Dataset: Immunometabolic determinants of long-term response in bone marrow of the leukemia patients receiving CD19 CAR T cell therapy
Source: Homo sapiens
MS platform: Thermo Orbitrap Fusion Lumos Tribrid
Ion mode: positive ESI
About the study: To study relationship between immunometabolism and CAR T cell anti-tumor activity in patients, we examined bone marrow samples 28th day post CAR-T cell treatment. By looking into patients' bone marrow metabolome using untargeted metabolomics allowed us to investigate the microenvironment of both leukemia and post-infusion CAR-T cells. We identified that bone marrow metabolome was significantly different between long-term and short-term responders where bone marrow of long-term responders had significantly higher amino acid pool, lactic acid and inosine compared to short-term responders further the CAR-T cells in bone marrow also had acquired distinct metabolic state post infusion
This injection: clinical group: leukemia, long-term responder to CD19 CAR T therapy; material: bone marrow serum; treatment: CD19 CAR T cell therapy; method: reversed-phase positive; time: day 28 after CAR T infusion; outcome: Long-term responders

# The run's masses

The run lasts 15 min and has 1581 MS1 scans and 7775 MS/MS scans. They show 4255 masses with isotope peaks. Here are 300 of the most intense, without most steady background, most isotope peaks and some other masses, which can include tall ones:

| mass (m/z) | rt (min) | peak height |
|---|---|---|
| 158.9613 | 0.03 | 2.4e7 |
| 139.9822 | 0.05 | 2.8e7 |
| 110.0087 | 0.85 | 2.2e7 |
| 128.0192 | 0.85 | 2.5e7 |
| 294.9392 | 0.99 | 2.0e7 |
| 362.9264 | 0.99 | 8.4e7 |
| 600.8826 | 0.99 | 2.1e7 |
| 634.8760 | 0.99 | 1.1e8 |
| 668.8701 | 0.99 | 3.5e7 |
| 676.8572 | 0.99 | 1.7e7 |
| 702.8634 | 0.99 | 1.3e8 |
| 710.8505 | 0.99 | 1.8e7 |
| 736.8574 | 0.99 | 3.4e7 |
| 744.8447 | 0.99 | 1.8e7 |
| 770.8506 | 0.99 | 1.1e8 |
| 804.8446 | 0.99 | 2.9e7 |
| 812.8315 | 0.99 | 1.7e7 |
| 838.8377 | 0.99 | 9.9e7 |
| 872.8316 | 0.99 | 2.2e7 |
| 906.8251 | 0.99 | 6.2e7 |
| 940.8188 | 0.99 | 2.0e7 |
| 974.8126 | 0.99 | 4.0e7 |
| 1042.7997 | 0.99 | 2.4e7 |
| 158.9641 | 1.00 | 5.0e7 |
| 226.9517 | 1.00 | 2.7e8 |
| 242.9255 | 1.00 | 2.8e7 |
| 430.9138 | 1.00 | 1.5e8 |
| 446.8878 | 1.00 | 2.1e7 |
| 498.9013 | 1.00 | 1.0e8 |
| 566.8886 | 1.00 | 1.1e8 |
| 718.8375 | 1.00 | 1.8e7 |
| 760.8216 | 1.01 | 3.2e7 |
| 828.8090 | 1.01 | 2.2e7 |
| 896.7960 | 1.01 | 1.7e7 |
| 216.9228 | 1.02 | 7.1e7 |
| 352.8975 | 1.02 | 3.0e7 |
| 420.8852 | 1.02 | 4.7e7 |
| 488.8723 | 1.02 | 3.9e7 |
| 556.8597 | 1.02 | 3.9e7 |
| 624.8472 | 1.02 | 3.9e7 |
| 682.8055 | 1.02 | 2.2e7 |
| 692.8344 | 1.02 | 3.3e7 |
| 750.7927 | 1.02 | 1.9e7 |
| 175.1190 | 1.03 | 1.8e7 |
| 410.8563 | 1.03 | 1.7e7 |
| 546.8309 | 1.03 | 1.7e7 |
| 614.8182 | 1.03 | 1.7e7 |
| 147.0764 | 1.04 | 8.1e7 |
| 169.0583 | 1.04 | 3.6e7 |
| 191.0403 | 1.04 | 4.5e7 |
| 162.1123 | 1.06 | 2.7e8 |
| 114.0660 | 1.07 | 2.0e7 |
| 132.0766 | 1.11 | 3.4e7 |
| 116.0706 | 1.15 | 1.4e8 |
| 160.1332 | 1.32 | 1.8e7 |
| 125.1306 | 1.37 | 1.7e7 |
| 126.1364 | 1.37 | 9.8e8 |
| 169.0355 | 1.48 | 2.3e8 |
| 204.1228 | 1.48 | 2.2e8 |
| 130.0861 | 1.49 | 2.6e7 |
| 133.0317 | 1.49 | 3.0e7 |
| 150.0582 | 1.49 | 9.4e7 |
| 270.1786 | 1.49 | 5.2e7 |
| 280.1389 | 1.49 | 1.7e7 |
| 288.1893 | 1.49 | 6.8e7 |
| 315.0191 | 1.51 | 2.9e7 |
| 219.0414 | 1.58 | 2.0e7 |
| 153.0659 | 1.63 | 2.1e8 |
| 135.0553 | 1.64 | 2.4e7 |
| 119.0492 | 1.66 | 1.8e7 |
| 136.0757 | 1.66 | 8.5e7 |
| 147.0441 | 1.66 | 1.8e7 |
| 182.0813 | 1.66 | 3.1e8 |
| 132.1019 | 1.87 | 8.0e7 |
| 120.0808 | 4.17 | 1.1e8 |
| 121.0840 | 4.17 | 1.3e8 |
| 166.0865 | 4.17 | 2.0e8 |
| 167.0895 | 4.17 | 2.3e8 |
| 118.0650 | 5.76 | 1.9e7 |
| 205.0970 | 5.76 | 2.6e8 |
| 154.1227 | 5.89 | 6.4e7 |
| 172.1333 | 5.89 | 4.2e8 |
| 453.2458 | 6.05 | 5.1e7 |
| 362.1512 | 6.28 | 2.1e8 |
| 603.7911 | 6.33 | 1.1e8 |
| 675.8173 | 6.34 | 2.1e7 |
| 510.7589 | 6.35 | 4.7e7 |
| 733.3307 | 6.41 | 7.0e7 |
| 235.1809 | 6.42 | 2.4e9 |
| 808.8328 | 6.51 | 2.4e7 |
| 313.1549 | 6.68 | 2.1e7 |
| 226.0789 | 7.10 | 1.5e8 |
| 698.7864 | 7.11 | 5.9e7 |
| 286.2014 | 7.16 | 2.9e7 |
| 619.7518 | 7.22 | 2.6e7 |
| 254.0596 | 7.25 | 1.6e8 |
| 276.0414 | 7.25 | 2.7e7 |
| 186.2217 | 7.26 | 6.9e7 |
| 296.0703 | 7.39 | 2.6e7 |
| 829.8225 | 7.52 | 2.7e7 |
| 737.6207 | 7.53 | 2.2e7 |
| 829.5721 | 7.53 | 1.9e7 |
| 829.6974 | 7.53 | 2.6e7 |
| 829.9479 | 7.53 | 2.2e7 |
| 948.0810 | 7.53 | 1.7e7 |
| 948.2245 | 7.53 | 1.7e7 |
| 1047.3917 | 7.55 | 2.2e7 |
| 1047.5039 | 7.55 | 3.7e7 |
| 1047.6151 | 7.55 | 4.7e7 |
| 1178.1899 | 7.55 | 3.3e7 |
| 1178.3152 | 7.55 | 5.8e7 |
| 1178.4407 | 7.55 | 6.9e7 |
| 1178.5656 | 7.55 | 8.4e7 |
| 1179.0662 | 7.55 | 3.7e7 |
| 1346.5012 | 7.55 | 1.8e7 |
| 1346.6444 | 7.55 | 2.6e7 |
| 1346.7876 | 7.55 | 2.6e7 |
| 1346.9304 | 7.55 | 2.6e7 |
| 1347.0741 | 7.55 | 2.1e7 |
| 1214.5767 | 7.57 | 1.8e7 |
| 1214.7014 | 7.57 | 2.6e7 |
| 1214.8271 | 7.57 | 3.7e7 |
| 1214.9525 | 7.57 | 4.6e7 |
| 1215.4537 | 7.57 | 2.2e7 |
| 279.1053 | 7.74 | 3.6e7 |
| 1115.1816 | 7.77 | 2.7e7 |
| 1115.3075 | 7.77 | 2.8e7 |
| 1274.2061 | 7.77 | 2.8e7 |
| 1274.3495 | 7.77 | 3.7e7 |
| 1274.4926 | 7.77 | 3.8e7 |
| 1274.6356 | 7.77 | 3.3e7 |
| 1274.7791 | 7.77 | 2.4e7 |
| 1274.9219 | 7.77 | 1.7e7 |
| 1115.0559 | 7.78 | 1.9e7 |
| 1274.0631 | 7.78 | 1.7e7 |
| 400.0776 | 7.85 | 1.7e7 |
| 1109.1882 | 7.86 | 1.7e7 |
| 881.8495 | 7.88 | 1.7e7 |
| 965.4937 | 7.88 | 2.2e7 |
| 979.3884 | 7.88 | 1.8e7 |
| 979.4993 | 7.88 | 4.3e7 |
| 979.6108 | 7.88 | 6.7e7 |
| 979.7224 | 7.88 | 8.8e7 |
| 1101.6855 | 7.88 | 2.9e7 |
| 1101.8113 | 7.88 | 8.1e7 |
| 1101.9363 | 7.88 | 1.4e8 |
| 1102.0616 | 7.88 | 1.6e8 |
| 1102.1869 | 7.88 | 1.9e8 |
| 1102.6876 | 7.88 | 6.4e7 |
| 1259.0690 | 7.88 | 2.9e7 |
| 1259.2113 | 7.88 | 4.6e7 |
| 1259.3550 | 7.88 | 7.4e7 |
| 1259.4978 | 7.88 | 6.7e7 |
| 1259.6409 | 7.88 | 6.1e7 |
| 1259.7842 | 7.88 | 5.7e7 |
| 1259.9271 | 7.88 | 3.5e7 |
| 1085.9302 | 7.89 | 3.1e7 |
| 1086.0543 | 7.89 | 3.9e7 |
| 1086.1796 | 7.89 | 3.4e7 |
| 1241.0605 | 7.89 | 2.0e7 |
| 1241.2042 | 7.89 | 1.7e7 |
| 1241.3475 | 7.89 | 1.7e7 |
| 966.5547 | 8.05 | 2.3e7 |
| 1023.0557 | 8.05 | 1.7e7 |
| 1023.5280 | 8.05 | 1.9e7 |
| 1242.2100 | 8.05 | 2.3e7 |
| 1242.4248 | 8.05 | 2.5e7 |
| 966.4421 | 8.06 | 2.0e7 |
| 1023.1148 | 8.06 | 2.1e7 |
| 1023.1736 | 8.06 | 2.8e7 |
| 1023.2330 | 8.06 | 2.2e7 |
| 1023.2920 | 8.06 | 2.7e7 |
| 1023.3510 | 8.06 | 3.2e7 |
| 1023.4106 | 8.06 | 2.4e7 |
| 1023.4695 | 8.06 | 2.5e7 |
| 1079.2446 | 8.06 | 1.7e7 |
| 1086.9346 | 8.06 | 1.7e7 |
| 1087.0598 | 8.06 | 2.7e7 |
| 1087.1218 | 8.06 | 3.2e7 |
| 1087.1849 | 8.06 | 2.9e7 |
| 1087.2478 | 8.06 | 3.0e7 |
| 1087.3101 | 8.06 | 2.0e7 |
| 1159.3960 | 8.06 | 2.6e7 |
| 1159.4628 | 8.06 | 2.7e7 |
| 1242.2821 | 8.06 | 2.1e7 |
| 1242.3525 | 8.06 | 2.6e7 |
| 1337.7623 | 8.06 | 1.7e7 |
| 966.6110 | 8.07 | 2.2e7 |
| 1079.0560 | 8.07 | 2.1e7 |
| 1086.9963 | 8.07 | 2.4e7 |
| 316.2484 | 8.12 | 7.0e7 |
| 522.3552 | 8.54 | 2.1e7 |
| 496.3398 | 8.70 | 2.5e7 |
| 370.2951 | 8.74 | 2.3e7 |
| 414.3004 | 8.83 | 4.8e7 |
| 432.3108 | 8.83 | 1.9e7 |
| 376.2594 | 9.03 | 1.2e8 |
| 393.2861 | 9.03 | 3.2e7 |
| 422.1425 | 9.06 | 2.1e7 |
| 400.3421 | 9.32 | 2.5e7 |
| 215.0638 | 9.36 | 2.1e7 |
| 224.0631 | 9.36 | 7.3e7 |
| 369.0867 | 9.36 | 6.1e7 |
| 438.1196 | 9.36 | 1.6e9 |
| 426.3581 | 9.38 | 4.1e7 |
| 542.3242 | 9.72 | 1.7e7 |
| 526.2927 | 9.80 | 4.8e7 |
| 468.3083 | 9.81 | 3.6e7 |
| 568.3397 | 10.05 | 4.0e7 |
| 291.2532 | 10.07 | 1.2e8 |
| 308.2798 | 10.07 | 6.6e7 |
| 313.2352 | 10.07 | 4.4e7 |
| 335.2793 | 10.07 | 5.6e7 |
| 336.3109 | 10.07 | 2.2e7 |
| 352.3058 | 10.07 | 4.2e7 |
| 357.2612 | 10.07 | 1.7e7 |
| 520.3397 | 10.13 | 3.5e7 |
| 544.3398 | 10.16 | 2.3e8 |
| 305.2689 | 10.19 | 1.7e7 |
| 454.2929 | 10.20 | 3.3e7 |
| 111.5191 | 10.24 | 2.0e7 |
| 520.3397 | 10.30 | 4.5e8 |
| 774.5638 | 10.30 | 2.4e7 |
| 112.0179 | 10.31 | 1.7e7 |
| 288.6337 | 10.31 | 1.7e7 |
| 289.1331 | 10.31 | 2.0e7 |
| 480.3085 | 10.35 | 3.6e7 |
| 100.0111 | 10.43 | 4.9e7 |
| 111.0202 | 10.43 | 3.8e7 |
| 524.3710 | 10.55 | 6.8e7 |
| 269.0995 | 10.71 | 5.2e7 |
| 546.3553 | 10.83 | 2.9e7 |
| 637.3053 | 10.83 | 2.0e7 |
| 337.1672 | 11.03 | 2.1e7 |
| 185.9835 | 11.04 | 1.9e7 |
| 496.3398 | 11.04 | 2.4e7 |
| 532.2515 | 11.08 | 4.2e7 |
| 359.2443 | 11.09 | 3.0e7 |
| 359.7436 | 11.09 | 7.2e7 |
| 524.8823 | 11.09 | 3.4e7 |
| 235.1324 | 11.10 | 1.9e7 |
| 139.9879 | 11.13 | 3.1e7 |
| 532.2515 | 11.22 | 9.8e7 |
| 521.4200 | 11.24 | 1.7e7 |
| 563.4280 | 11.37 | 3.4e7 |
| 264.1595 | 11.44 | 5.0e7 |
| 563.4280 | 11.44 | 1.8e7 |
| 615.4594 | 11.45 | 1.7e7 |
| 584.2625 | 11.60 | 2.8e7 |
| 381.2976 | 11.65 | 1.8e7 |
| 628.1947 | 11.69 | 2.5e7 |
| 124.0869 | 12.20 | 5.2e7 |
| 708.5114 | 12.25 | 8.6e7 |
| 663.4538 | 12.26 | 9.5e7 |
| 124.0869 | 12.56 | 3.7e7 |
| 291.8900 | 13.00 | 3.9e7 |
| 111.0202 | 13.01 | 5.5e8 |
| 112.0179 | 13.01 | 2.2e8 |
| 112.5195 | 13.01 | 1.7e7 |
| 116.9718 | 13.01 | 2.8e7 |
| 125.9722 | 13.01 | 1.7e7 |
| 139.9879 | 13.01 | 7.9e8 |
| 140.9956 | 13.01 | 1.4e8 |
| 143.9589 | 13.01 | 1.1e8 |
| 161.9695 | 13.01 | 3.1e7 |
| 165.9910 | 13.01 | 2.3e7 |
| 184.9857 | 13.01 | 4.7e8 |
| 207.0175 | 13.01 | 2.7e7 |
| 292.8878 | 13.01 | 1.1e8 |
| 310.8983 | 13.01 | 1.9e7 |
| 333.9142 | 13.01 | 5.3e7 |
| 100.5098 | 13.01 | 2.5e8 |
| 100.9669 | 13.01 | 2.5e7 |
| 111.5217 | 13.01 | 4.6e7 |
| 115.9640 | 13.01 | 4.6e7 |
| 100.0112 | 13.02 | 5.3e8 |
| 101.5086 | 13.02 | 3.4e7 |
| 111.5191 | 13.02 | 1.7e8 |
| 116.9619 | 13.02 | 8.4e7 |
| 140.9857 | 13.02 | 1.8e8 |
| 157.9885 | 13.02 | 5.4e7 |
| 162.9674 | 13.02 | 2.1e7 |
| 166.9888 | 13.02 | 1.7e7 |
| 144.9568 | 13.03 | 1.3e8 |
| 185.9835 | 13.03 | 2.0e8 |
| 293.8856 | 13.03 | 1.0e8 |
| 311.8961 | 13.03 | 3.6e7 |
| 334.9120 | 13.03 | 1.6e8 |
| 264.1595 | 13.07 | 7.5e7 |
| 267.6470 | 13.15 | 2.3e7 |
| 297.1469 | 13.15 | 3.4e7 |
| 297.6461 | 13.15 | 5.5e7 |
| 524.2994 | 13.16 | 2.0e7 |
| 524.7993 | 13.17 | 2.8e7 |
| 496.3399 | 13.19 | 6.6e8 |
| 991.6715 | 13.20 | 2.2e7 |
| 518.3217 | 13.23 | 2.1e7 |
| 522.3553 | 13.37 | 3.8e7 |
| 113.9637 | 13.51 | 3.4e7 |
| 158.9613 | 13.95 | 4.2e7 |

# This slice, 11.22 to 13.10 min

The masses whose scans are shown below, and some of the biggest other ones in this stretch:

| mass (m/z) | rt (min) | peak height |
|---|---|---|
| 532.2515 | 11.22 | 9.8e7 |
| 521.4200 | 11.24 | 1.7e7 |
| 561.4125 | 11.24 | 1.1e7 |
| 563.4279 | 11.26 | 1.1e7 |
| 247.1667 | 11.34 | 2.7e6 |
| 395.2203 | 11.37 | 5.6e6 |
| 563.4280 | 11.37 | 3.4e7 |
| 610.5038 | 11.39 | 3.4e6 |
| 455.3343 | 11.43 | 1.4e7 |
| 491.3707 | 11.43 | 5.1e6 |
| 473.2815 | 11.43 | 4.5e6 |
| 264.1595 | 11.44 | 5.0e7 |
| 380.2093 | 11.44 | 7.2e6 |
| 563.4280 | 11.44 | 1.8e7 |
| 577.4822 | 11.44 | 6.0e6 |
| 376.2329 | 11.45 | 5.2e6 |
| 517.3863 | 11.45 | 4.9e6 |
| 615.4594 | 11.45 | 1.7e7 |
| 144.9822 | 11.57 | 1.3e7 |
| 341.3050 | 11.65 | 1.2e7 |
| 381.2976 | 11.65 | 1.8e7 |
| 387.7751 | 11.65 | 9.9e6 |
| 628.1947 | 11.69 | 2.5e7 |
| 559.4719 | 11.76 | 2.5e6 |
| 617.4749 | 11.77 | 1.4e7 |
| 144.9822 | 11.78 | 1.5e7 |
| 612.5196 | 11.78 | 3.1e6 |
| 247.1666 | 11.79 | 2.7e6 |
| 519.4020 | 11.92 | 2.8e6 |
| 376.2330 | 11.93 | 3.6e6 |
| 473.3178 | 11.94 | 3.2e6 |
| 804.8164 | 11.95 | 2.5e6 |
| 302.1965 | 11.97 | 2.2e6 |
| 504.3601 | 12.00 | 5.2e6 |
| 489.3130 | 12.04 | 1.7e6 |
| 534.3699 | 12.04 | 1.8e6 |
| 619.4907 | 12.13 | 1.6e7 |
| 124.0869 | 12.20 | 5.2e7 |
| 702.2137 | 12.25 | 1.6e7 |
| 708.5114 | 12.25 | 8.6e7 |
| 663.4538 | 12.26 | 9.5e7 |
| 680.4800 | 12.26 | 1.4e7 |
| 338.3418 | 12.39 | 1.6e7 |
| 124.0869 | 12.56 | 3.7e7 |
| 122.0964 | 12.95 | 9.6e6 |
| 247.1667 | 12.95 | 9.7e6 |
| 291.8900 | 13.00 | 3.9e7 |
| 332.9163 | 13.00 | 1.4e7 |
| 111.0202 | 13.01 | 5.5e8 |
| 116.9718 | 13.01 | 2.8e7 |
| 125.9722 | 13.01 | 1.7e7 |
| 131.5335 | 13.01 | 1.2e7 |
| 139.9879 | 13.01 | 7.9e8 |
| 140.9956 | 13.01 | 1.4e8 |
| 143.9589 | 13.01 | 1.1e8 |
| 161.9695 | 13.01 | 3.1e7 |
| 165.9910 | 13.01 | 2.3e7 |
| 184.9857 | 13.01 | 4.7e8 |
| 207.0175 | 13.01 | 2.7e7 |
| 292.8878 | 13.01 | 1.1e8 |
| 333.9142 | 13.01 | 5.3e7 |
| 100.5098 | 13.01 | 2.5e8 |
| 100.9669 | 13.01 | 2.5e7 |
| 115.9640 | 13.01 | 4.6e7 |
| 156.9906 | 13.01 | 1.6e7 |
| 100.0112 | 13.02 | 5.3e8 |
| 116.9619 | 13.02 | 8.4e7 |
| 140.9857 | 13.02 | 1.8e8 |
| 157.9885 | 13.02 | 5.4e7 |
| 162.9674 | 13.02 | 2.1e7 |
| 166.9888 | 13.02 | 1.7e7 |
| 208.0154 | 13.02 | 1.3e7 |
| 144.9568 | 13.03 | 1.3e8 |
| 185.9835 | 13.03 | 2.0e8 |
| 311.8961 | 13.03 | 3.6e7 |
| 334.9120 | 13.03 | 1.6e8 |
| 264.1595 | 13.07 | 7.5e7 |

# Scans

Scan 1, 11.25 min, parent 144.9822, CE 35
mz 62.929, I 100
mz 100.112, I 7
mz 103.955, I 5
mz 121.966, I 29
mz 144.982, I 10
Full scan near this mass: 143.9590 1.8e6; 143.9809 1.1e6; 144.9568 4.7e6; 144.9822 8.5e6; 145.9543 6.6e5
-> Likely inorganic or metal-containing ion.

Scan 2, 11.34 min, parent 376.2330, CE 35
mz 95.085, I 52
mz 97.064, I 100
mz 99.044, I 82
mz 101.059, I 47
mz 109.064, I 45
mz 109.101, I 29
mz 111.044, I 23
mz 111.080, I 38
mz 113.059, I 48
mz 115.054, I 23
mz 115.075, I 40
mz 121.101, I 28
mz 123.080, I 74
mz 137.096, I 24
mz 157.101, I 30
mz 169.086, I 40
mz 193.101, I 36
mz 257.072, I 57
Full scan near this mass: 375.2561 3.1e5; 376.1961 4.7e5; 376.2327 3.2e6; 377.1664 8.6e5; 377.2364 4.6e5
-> C18H34NO7+; most likely C18H30O7 as [M+NH4]+. No structure assigned.
Peak formulas, by exact mass:
  95.085 = C7H11+
  97.064 = C6H9O+
  99.044 = C5H7O2+
  101.059 = C5H9O2+
  109.064 = C7H9O+
  109.101 = C8H13+
  111.044 = C6H7O2+
  111.080 = C7H11O+
  113.059 = C6H9O2+
  115.054 = C9H7+
  115.075 = C6H11O2+
  121.101 = C9H13+
  123.080 = C8H11O+
  137.096 = C9H13O+
  157.101 = C12H13+
  169.086 = C9H13O3+
  193.101 = C15H13+

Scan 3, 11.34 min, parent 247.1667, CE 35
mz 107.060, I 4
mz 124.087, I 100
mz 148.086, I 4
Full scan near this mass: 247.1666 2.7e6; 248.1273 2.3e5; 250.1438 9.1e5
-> Best ion formula, uncertain: C12H19N6+.
Peak formulas, by exact mass:
  124.087 = C6H10N3+

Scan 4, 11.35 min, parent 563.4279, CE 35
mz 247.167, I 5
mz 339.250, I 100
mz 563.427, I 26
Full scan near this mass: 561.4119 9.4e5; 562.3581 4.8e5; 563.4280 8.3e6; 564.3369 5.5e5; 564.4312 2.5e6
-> C32H60NaO6+; most likely C32H60O6 as [M+Na]+. No structure assigned. Another ion of the same compound would help confirm this.
Peak formulas, by exact mass:
  247.167 = C14H24NaO2+
  339.250 = C18H36NaO4+
  563.427 = precursor

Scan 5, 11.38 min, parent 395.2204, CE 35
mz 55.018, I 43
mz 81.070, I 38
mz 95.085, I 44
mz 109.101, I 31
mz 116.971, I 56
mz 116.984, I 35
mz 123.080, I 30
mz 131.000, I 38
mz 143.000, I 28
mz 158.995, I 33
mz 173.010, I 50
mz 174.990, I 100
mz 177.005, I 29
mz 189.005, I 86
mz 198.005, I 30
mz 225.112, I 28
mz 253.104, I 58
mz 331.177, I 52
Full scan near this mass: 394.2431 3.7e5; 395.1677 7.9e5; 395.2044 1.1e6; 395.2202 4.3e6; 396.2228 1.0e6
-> Low-mass fragments fit 123.080 C8H11O+, 109.101 C8H13+, 95.085 C7H11+, 81.070 C6H9+, 55.018 C3H3O+.

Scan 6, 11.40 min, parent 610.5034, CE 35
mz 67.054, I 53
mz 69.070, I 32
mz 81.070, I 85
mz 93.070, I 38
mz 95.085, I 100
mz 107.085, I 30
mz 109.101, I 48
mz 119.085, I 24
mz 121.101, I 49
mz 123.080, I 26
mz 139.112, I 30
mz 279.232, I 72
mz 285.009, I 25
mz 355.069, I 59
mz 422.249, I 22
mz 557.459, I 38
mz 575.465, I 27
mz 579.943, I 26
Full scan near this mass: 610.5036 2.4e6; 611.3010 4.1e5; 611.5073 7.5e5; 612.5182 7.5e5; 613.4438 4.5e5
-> Best ion formula, uncertain: C36H68NO6+.
Peak formulas, by exact mass:
  67.054 = C5H7+
  69.070 = C5H9+
  81.070 = C6H9+
  93.070 = C7H9+
  95.085 = C7H11+
  107.085 = C8H11+
  109.101 = C8H13+
  119.085 = C9H11+
  121.101 = C9H13+
  123.080 = C8H11O+
  139.112 = C9H15O+
  279.232 = C18H31O2+
  575.465 = C36H63O5+ (loss of H2O + NH3)

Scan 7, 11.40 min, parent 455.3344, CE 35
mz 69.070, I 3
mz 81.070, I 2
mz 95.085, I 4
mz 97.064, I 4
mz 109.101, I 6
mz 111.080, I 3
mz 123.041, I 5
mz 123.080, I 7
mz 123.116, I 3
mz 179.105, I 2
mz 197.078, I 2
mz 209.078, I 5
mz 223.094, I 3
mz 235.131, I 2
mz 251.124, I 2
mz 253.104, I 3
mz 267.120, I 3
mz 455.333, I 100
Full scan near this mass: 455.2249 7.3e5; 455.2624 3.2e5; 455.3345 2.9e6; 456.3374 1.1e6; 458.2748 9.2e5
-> Low-mass fragments fit 123.116 C9H15+, 123.080 C8H11O+, 111.080 C7H11O+, 109.101 C8H13+, 97.064 C6H9O+, 95.085 C7H11+, 81.070 C6H9+, 69.070 C5H9+.

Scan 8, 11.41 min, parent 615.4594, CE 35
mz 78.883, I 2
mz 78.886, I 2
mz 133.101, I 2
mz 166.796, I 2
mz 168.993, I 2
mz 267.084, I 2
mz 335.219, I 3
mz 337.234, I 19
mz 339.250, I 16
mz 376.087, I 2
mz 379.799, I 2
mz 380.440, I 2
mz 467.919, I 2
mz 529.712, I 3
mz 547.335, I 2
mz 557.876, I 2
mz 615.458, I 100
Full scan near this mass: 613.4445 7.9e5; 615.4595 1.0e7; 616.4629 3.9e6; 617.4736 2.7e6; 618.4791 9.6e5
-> Best ion formula, uncertain: C36H64NaO6+.
Peak formulas, by exact mass:
  133.101 = C10H13+
  335.219 = C18H32NaO4+
  337.234 = C18H34NaO4+
  339.250 = C18H36NaO4+
  615.458 = precursor

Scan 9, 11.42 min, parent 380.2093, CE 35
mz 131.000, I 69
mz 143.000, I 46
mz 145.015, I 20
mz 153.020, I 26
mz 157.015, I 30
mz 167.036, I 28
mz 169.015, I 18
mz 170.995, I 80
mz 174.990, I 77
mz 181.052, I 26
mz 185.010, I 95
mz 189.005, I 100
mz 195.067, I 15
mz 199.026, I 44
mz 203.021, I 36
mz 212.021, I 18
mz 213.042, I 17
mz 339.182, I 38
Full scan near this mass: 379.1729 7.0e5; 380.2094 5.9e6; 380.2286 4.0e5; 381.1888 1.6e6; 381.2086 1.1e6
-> Likely metal adduct ion.

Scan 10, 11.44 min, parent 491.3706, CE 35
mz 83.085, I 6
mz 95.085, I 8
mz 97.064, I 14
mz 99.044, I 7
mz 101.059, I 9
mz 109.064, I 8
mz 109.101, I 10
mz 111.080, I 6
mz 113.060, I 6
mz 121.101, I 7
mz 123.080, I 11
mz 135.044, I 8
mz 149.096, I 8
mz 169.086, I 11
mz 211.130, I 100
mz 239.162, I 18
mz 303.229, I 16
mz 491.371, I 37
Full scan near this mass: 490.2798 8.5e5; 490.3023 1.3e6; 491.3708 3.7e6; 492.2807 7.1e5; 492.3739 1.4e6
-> Low-mass fragments fit 169.086 C9H13O3+, 149.096 C10H13O+, 123.080 C8H11O+, 121.101 C9H13+, 113.060 C6H9O2+, 111.080 C7H11O+, 109.101 C8H13+, 109.064 C7H9O+, 101.059 C5H9O2+, 99.044 C5H7O2+, 97.064 C6H9O+, 95.085 C7H11+, 83.085 C6H11+. Candidate ion formulas, none certain: C28H52NaO5+, score 0.09.

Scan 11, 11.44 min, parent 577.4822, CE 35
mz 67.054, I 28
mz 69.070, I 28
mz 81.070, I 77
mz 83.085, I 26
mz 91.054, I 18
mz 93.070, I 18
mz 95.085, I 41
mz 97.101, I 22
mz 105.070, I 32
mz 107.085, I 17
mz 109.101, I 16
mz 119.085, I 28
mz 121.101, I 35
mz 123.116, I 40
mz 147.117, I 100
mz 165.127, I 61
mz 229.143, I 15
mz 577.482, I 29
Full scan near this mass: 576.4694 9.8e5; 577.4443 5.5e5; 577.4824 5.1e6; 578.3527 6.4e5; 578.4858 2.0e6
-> Tentatively the lipid FA 36:3;O4 (C36H66O6, [M+H-H2O]+). This scan alone may not settle the call.
Peak formulas, by exact mass:
  67.054 = C5H7+
  69.070 = C5H9+
  81.070 = C6H9+
  83.085 = C6H11+
  91.054 = C7H7+
  93.070 = C7H9+
  95.085 = C7H11+
  97.101 = C7H13+
  105.070 = C8H9+
  107.085 = C8H11+
  109.101 = C8H13+
  119.085 = C9H11+
  121.101 = C9H13+
  123.116 = C9H15+
  147.117 = C11H15+
  165.127 = C11H17O+
  229.143 = C12H21O4+
  577.482 = precursor

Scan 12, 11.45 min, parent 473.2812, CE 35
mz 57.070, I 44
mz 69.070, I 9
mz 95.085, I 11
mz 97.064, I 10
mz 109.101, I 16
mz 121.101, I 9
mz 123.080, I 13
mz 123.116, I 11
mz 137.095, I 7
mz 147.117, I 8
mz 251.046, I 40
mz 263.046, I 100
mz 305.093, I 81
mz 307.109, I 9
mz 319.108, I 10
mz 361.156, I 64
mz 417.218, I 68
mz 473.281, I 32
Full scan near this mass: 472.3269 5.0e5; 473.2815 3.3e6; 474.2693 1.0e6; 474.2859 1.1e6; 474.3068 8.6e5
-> C28H42O4P+; most likely C28H41O4P as [M+H]+. No structure assigned.
Candidates for C28H41O4P [M+H]+, with the chance of each:
  CC(C)(C)c1cc2c(c(C(C)(C)C)c1)OP(=O)(O)Oc1c-2cc(C(C)(C)C)cc1C(C)(C)C, p=19%
  CC(C)c1cc(C(C)(C)C)cc2c1OP(=O)(O)Oc1c(cc(C(C)(C)C)cc1C(C)(C)C)C2 (in silico), p=3%
  other, p=78%
Peak formulas, by exact mass:
  57.070 = C4H9+
  69.070 = C5H9+
  95.085 = C7H11+
  97.064 = C6H9O+
  109.101 = C8H13+
  121.101 = C9H13+
  123.080 = C8H11O+
  123.116 = C9H15+
  137.095 = C9H13O+
  147.117 = C11H15+
  251.046 = C12H12O4P+
  263.046 = C13H12O4P+
  305.093 = C16H18O4P+
  307.109 = C16H20O4P+
  319.108 = C17H20O4P+
  361.156 = C20H26O4P+
  417.218 = C24H34O4P+ (loss of C4H8)
  473.281 = precursor

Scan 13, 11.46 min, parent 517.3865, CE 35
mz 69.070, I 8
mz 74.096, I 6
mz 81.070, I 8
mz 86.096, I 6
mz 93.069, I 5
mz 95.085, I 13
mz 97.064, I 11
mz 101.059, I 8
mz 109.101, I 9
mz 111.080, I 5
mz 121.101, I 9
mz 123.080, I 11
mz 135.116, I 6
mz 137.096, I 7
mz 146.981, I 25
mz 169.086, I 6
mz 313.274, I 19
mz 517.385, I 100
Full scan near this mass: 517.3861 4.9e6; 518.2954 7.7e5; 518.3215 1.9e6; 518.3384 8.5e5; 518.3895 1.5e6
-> Low-mass fragments fit 169.086 C9H13O3+, 137.096 C9H13O+, 135.116 C10H15+, 123.080 C8H11O+, 121.101 C9H13+, 111.080 C7H11O+, 109.101 C8H13+, 101.059 C5H9O2+, 97.064 C6H9O+, 95.085 C7H11+, 93.069 C7H9+, 86.096 C5H12N+, 81.070 C6H9+, 74.096 C4H12N+, 69.070 C5H9+.

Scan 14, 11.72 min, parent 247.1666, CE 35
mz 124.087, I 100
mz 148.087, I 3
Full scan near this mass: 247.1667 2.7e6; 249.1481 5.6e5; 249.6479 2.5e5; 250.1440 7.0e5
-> Best ion formula, uncertain: C12H19N6+.
Peak formulas, by exact mass:
  124.087 = C6H10N3+

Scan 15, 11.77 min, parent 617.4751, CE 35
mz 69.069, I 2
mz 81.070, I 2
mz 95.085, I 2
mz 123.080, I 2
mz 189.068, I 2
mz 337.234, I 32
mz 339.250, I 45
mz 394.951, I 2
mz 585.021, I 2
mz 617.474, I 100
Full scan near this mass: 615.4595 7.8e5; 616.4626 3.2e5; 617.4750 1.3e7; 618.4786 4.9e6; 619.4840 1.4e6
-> Best ion formula, uncertain: C36H66NaO6+.
Peak formulas, by exact mass:
  69.069 = C5H9+
  81.070 = C6H9+
  95.085 = C7H11+
  337.234 = C18H34NaO4+
  339.250 = C18H36NaO4+
  617.474 = precursor

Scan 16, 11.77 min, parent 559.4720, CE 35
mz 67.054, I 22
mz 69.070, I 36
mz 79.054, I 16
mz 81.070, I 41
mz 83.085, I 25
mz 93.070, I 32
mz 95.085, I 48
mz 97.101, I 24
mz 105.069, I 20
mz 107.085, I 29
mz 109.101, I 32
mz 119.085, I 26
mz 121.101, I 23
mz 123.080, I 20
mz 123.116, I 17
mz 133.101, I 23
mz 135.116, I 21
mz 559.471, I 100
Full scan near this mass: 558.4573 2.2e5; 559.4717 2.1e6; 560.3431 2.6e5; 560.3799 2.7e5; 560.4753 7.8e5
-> Best ion formula, uncertain: C36H63O4+.
Peak formulas, by exact mass:
  67.054 = C5H7+
  69.070 = C5H9+
  79.054 = C6H7+
  81.070 = C6H9+
  83.085 = C6H11+
  93.070 = C7H9+
  95.085 = C7H11+
  97.101 = C7H13+
  105.069 = C8H9+
  107.085 = C8H11+
  109.101 = C8H13+
  119.085 = C9H11+
  121.101 = C9H13+
  123.080 = C8H11O+
  123.116 = C9H15+
  133.101 = C10H13+
  135.116 = C10H15+
  559.471 = precursor

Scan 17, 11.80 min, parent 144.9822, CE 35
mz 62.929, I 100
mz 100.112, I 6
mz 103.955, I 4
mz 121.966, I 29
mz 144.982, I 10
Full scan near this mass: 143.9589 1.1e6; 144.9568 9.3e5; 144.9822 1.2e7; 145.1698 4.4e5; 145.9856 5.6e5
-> Likely inorganic or metal-containing ion.

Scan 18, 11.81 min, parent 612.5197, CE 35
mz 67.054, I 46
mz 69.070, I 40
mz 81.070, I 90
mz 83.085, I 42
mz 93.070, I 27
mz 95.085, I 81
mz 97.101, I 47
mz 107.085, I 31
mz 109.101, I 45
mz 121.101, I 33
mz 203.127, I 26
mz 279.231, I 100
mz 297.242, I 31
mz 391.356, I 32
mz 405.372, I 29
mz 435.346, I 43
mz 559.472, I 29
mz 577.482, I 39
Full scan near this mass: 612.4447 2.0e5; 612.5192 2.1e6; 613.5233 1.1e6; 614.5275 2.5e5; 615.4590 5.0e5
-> Likely the lipid FA 36:3;O4 (C36H66O6, [M+NH4]+).
Peak formulas, by exact mass:
  67.054 = C5H7+
  69.070 = C5H9+
  81.070 = C6H9+
  83.085 = C6H11+
  93.070 = C7H9+
  95.085 = C7H11+
  97.101 = C7H13+
  107.085 = C8H11+
  109.101 = C8H13+
  121.101 = C9H13+
  203.127 = C10H19O4+
  279.231 = C18H31O2+
  297.242 = C18H33O3+
  391.356 = C26H47O2+
  405.372 = C27H49O2+
  559.472 = C36H63O4+ (loss of 2 H2O + NH3)
  577.482 = C36H65O5+ (loss of H2O + NH3)

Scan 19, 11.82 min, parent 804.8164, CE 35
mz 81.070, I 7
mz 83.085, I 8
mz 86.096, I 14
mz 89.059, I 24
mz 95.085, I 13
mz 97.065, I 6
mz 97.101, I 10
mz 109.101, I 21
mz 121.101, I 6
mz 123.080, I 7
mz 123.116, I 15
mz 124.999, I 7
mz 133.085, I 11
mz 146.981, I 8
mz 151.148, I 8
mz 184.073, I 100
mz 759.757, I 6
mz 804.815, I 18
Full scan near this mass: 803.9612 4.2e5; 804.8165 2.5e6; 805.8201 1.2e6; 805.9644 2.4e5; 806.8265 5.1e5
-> Low-mass fragments fit 151.148 C11H19+, 133.085 C6H13O3+, 123.116 C9H15+, 123.080 C8H11O+, 121.101 C9H13+, 109.101 C8H13+, 97.101 C7H13+, 97.065 C6H9O+, 95.085 C7H11+, 89.059 C4H9O2+, 86.096 C5H12N+, 83.085 C6H11+, 81.070 C6H9+.

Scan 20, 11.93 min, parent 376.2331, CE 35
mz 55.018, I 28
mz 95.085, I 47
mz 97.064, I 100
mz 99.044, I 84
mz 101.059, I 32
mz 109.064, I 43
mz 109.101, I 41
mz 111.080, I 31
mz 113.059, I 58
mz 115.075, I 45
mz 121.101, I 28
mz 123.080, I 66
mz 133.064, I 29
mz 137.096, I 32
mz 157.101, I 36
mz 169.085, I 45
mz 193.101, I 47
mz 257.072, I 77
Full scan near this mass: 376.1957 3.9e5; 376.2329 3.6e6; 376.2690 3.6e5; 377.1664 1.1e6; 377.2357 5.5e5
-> C18H34NO7+; most likely C18H30O7 as [M+NH4]+. No structure assigned.
Peak formulas, by exact mass:
  55.018 = C3H3O+
  95.085 = C7H11+
  97.064 = C6H9O+
  99.044 = C5H7O2+
  101.059 = C5H9O2+
  109.064 = C7H9O+
  109.101 = C8H13+
  111.080 = C7H11O+
  113.059 = C6H9O2+
  115.075 = C6H11O2+
  121.101 = C9H13+
  123.080 = C8H11O+
  133.064 = C9H9O+
  137.096 = C9H13O+
  157.101 = C12H13+
  169.085 = C9H13O3+
  193.101 = C15H13+

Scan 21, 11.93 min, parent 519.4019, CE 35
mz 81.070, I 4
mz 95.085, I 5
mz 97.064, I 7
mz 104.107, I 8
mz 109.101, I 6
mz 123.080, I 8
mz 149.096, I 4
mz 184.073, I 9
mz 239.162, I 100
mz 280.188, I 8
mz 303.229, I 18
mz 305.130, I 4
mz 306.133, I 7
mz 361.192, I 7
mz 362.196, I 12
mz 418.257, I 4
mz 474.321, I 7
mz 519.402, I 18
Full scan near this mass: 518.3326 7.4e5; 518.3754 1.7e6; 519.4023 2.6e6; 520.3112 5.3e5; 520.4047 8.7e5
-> Low-mass fragments fit 123.080 C8H11O+, 109.101 C8H13+, 104.107 C5H14NO+, 97.064 C6H9O+.

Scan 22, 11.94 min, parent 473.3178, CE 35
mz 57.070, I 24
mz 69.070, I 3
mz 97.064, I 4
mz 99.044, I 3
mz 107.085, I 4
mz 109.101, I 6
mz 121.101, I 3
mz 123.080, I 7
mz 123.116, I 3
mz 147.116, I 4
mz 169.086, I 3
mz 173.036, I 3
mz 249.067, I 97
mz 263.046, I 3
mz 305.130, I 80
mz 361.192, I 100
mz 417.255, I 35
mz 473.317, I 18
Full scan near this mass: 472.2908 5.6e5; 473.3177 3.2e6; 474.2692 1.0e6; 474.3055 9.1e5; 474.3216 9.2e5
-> C29H46O3P+; most likely C29H45O3P as [M+H]+. No structure assigned.
Candidates for C29H45O3P [M+H]+, with the chance of each:
  CC(C)(C)c1ccc(OP(C)(=O)Oc2ccc(C(C)(C)C)cc2C(C)(C)C)c(C(C)(C)C)c1, p=25%
  bis(2,4-ditert-butylphenyl) methyl phosphite, COP(Oc1ccc(C(C)(C)C)cc1C(C)(C)C)Oc1ccc(C(C)(C)C)cc1C(C)(C)C, p=14%
  Cc1cc(C(C)(C)C)c(OP(O)Oc2ccc(C(C)(C)C)cc2C(C)(C)C)c(C(C)(C)C)c1, p=11%
  other, p=50%
Peak formulas, by exact mass:
  57.070 = C4H9+
  109.101 = C8H13+
  249.067 = C13H14O3P+
  305.130 = C17H22O3P+
  361.192 = C21H30O3P+
  417.255 = C25H38O3P+ (loss of C4H8)
  473.317 = precursor

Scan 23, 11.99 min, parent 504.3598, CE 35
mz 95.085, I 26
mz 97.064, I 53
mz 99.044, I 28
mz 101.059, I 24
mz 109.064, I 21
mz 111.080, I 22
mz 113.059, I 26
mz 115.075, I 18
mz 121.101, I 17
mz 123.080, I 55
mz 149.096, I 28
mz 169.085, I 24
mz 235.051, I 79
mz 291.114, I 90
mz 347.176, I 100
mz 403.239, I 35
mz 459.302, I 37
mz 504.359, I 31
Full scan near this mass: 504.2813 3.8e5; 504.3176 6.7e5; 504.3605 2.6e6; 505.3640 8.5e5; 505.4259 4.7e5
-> Low-mass fragments fit 169.085 C9H13O3+, 149.096 C10H13O+, 123.080 C8H11O+, 121.101 C9H13+, 115.075 C6H11O2+, 113.059 C6H9O2+, 111.080 C7H11O+, 109.064 C7H9O+, 101.059 C5H9O2+, 99.044 C5H7O2+, 97.064 C6H9O+, 95.085 C7H11+. Candidate ion formulas, none certain: C30H51NO3P+, score 0.35.

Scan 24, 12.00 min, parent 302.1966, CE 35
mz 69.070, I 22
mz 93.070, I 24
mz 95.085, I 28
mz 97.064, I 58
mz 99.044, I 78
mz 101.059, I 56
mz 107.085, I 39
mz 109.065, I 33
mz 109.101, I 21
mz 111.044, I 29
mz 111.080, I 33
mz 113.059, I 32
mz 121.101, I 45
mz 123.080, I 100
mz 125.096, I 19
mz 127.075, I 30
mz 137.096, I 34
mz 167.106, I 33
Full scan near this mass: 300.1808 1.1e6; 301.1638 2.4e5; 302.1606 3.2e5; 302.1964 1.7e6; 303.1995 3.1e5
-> C15H28NO5+; most likely C15H24O5 as [M+NH4]+. No structure assigned.
Peak formulas, by exact mass:
  69.070 = C5H9+
  93.070 = C7H9+
  95.085 = C7H11+
  97.064 = C6H9O+
  99.044 = C5H7O2+
  101.059 = C5H9O2+
  107.085 = C8H11+
  109.065 = C7H9O+
  109.101 = C8H13+
  111.044 = C6H7O2+
  111.080 = C7H11O+
  113.059 = C6H9O2+
  121.101 = C9H13+
  123.080 = C8H11O+
  125.096 = C8H13O+
  127.075 = C7H11O2+
  137.096 = C9H13O+
  167.106 = C10H15O2+

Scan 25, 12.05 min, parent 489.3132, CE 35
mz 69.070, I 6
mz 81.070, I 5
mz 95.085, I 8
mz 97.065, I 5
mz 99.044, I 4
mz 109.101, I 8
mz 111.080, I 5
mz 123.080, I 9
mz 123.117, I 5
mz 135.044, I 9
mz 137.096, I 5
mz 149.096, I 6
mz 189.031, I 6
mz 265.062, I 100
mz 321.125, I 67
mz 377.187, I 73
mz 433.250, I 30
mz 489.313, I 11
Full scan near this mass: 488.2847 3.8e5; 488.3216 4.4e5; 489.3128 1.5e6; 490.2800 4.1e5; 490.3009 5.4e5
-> C29H46O4P+; most likely C29H45O4P as [M+H]+. No structure assigned.
Candidates for C29H45O4P [M+H]+, with the chance of each:
  bis(2,4-ditert-butylphenyl) methyl phosphate, COP(=O)(Oc1ccc(C(C)(C)C)cc1C(C)(C)C)Oc1ccc(C(C)(C)C)cc1C(C)(C)C, p=13%
  other, p=87%
Peak formulas, by exact mass:
  69.070 = C5H9+
  81.070 = C6H9+
  95.085 = C7H11+
  97.065 = C6H9O+
  109.101 = C8H13+
  111.080 = C7H11O+
  123.080 = C8H11O+
  123.117 = C9H15+
  137.096 = C9H13O+
  149.096 = C10H13O+
  189.031 = C7H10O4P+
  265.062 = C13H14O4P+
  321.125 = C17H22O4P+
  377.187 = C21H30O4P+
  433.250 = C25H38O4P+ (loss of C4H8)
  489.313 = precursor

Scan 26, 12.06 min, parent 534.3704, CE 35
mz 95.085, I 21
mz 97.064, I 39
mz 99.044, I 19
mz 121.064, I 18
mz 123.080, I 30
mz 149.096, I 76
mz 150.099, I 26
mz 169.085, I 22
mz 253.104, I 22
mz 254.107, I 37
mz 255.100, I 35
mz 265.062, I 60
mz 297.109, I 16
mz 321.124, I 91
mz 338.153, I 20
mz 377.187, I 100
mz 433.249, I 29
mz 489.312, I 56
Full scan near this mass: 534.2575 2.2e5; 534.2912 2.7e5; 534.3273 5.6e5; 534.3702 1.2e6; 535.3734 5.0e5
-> Precursor loses C2H7N to 489.312. Low-mass fragments fit 169.085 C9H13O3+, 149.096 C10H13O+, 123.080 C8H11O+, 121.064 C8H9O+, 99.044 C5H7O2+, 97.064 C6H9O+, 95.085 C7H11+.

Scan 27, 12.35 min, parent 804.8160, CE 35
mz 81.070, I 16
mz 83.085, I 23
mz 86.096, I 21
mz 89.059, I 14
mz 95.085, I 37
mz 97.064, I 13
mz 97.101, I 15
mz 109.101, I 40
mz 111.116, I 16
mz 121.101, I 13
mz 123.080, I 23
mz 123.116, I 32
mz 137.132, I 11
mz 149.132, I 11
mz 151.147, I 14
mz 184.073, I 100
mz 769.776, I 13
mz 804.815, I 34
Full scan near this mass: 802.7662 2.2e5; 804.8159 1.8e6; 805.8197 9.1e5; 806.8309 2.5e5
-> Precursor loses H2O + NH3 to 769.776. Low-mass fragments fit 151.147 C11H19+, 149.132 C11H17+, 137.132 C10H17+, 123.116 C9H15+, 123.080 C8H11O+, 121.101 C9H13+, 111.116 C8H15+, 109.101 C8H13+, 97.101 C7H13+, 97.064 C6H9O+, 95.085 C7H11+, 89.059 C4H9O2+, 86.096 C5H12N+, 83.085 C6H11+, 81.070 C6H9+.

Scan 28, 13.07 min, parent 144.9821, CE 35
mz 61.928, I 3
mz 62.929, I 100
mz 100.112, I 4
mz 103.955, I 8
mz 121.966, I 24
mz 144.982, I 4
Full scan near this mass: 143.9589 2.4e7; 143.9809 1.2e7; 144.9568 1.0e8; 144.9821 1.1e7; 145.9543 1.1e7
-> Likely inorganic or metal-containing ion. The spectrum may be mixed.

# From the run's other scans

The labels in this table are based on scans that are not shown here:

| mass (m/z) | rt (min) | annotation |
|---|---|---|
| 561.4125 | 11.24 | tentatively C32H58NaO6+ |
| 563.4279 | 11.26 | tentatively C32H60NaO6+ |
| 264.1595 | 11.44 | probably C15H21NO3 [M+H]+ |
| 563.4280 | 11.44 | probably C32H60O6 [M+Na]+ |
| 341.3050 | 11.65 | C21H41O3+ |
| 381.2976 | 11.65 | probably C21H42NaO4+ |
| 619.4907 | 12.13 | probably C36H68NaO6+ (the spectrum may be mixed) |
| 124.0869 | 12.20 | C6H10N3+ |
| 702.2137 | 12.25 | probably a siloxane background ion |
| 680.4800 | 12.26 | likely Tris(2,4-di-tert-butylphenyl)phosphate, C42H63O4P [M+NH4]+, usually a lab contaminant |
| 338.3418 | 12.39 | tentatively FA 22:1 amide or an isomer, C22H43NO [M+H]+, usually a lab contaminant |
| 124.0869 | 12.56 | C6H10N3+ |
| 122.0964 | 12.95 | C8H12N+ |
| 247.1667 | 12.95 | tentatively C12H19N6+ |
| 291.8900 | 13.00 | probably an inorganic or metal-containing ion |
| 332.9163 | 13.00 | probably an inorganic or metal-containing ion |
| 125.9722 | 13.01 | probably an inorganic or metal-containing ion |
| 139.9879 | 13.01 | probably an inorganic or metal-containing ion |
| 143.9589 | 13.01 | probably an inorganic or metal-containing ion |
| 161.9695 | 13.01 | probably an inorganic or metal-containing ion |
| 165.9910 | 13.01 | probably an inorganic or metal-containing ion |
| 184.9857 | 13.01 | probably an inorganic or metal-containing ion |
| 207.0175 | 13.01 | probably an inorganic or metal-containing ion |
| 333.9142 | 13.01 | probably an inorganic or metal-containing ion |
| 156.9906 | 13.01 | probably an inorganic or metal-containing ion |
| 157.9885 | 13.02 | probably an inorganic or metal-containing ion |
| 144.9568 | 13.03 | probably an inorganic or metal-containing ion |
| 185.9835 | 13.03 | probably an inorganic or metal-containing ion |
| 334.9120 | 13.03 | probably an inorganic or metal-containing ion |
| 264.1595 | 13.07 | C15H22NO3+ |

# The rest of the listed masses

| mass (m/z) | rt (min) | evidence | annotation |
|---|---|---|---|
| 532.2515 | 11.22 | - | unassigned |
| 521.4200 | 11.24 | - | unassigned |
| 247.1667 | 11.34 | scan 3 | tentatively C12H19N6+ |
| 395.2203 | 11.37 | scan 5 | unassigned |
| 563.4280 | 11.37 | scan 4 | probably C32H60O6 [M+Na]+ |
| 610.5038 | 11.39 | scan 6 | tentatively C36H68NO6+ |
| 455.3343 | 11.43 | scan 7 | unassigned |
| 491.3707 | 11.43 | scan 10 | unassigned |
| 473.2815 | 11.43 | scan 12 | probably C28H41O4P [M+H]+ |
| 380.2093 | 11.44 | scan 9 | probably a metal adduct ion |
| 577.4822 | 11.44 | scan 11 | tentatively FA 36:3;O4, C36H66O6 [M+H-H2O]+ |
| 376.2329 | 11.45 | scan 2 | probably C18H30O7 [M+NH4]+ |
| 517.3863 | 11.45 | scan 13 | unassigned |
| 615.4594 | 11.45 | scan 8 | tentatively C36H64NaO6+ |
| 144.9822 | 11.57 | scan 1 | probably an inorganic or metal-containing ion |
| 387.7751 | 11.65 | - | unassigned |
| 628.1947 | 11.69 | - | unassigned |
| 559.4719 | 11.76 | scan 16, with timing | C36H63O4+, probably an in-source fragment of the molecule that gives 612.5196 (likely FA 36:3;O4) |
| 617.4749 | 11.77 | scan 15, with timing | probably [M+Na]+ of the molecule that gives 612.5196 (likely FA 36:3;O4) |
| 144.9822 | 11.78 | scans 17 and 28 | probably an inorganic or metal-containing ion |
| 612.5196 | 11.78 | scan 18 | likely FA 36:3;O4, C36H66O6 [M+NH4]+ |
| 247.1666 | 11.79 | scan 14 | tentatively C12H19N6+ |
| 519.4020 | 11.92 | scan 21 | unassigned |
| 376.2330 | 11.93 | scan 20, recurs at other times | probably C18H30O7 [M+NH4]+ (perhaps background, or a peak's tail) |
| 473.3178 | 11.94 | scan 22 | probably C29H45O3P [M+H]+ |
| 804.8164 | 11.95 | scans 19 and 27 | unassigned |
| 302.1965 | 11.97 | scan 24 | probably C15H24O5 [M+NH4]+ |
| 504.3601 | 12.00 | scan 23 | unassigned |
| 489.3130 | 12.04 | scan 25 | probably C29H45O4P [M+H]+ |
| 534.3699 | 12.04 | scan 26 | unassigned |
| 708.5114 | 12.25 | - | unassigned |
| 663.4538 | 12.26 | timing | probably [M+H]+ of the molecule that gives 680.4800 (likely Tris(2,4-di-tert-butylphenyl)phosphate), usually a lab contaminant |
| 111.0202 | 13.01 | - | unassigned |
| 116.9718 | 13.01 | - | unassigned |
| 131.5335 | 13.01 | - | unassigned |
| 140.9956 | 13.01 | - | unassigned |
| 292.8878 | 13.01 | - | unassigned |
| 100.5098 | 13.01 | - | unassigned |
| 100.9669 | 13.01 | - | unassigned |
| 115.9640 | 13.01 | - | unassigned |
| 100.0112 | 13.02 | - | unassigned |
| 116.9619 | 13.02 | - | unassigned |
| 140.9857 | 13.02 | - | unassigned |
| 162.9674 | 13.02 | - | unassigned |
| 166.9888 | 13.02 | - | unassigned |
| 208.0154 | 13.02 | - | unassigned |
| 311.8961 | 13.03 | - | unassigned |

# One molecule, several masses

- At 11.78 min, 3 masses probably come from one molecule, likely FA 36:3;O4 (C36H66O6): 612.5196 [M+NH4]+, 617.4749 [M+Na]+ and 559.4719 fragment.
- At 12.26 min, 2 masses probably come from one molecule, likely Tris(2,4-di-tert-butylphenyl)phosphate (C42H63O4P), usually a lab contaminant: 680.4800 [M+NH4]+ and 663.4538 [M+H]+.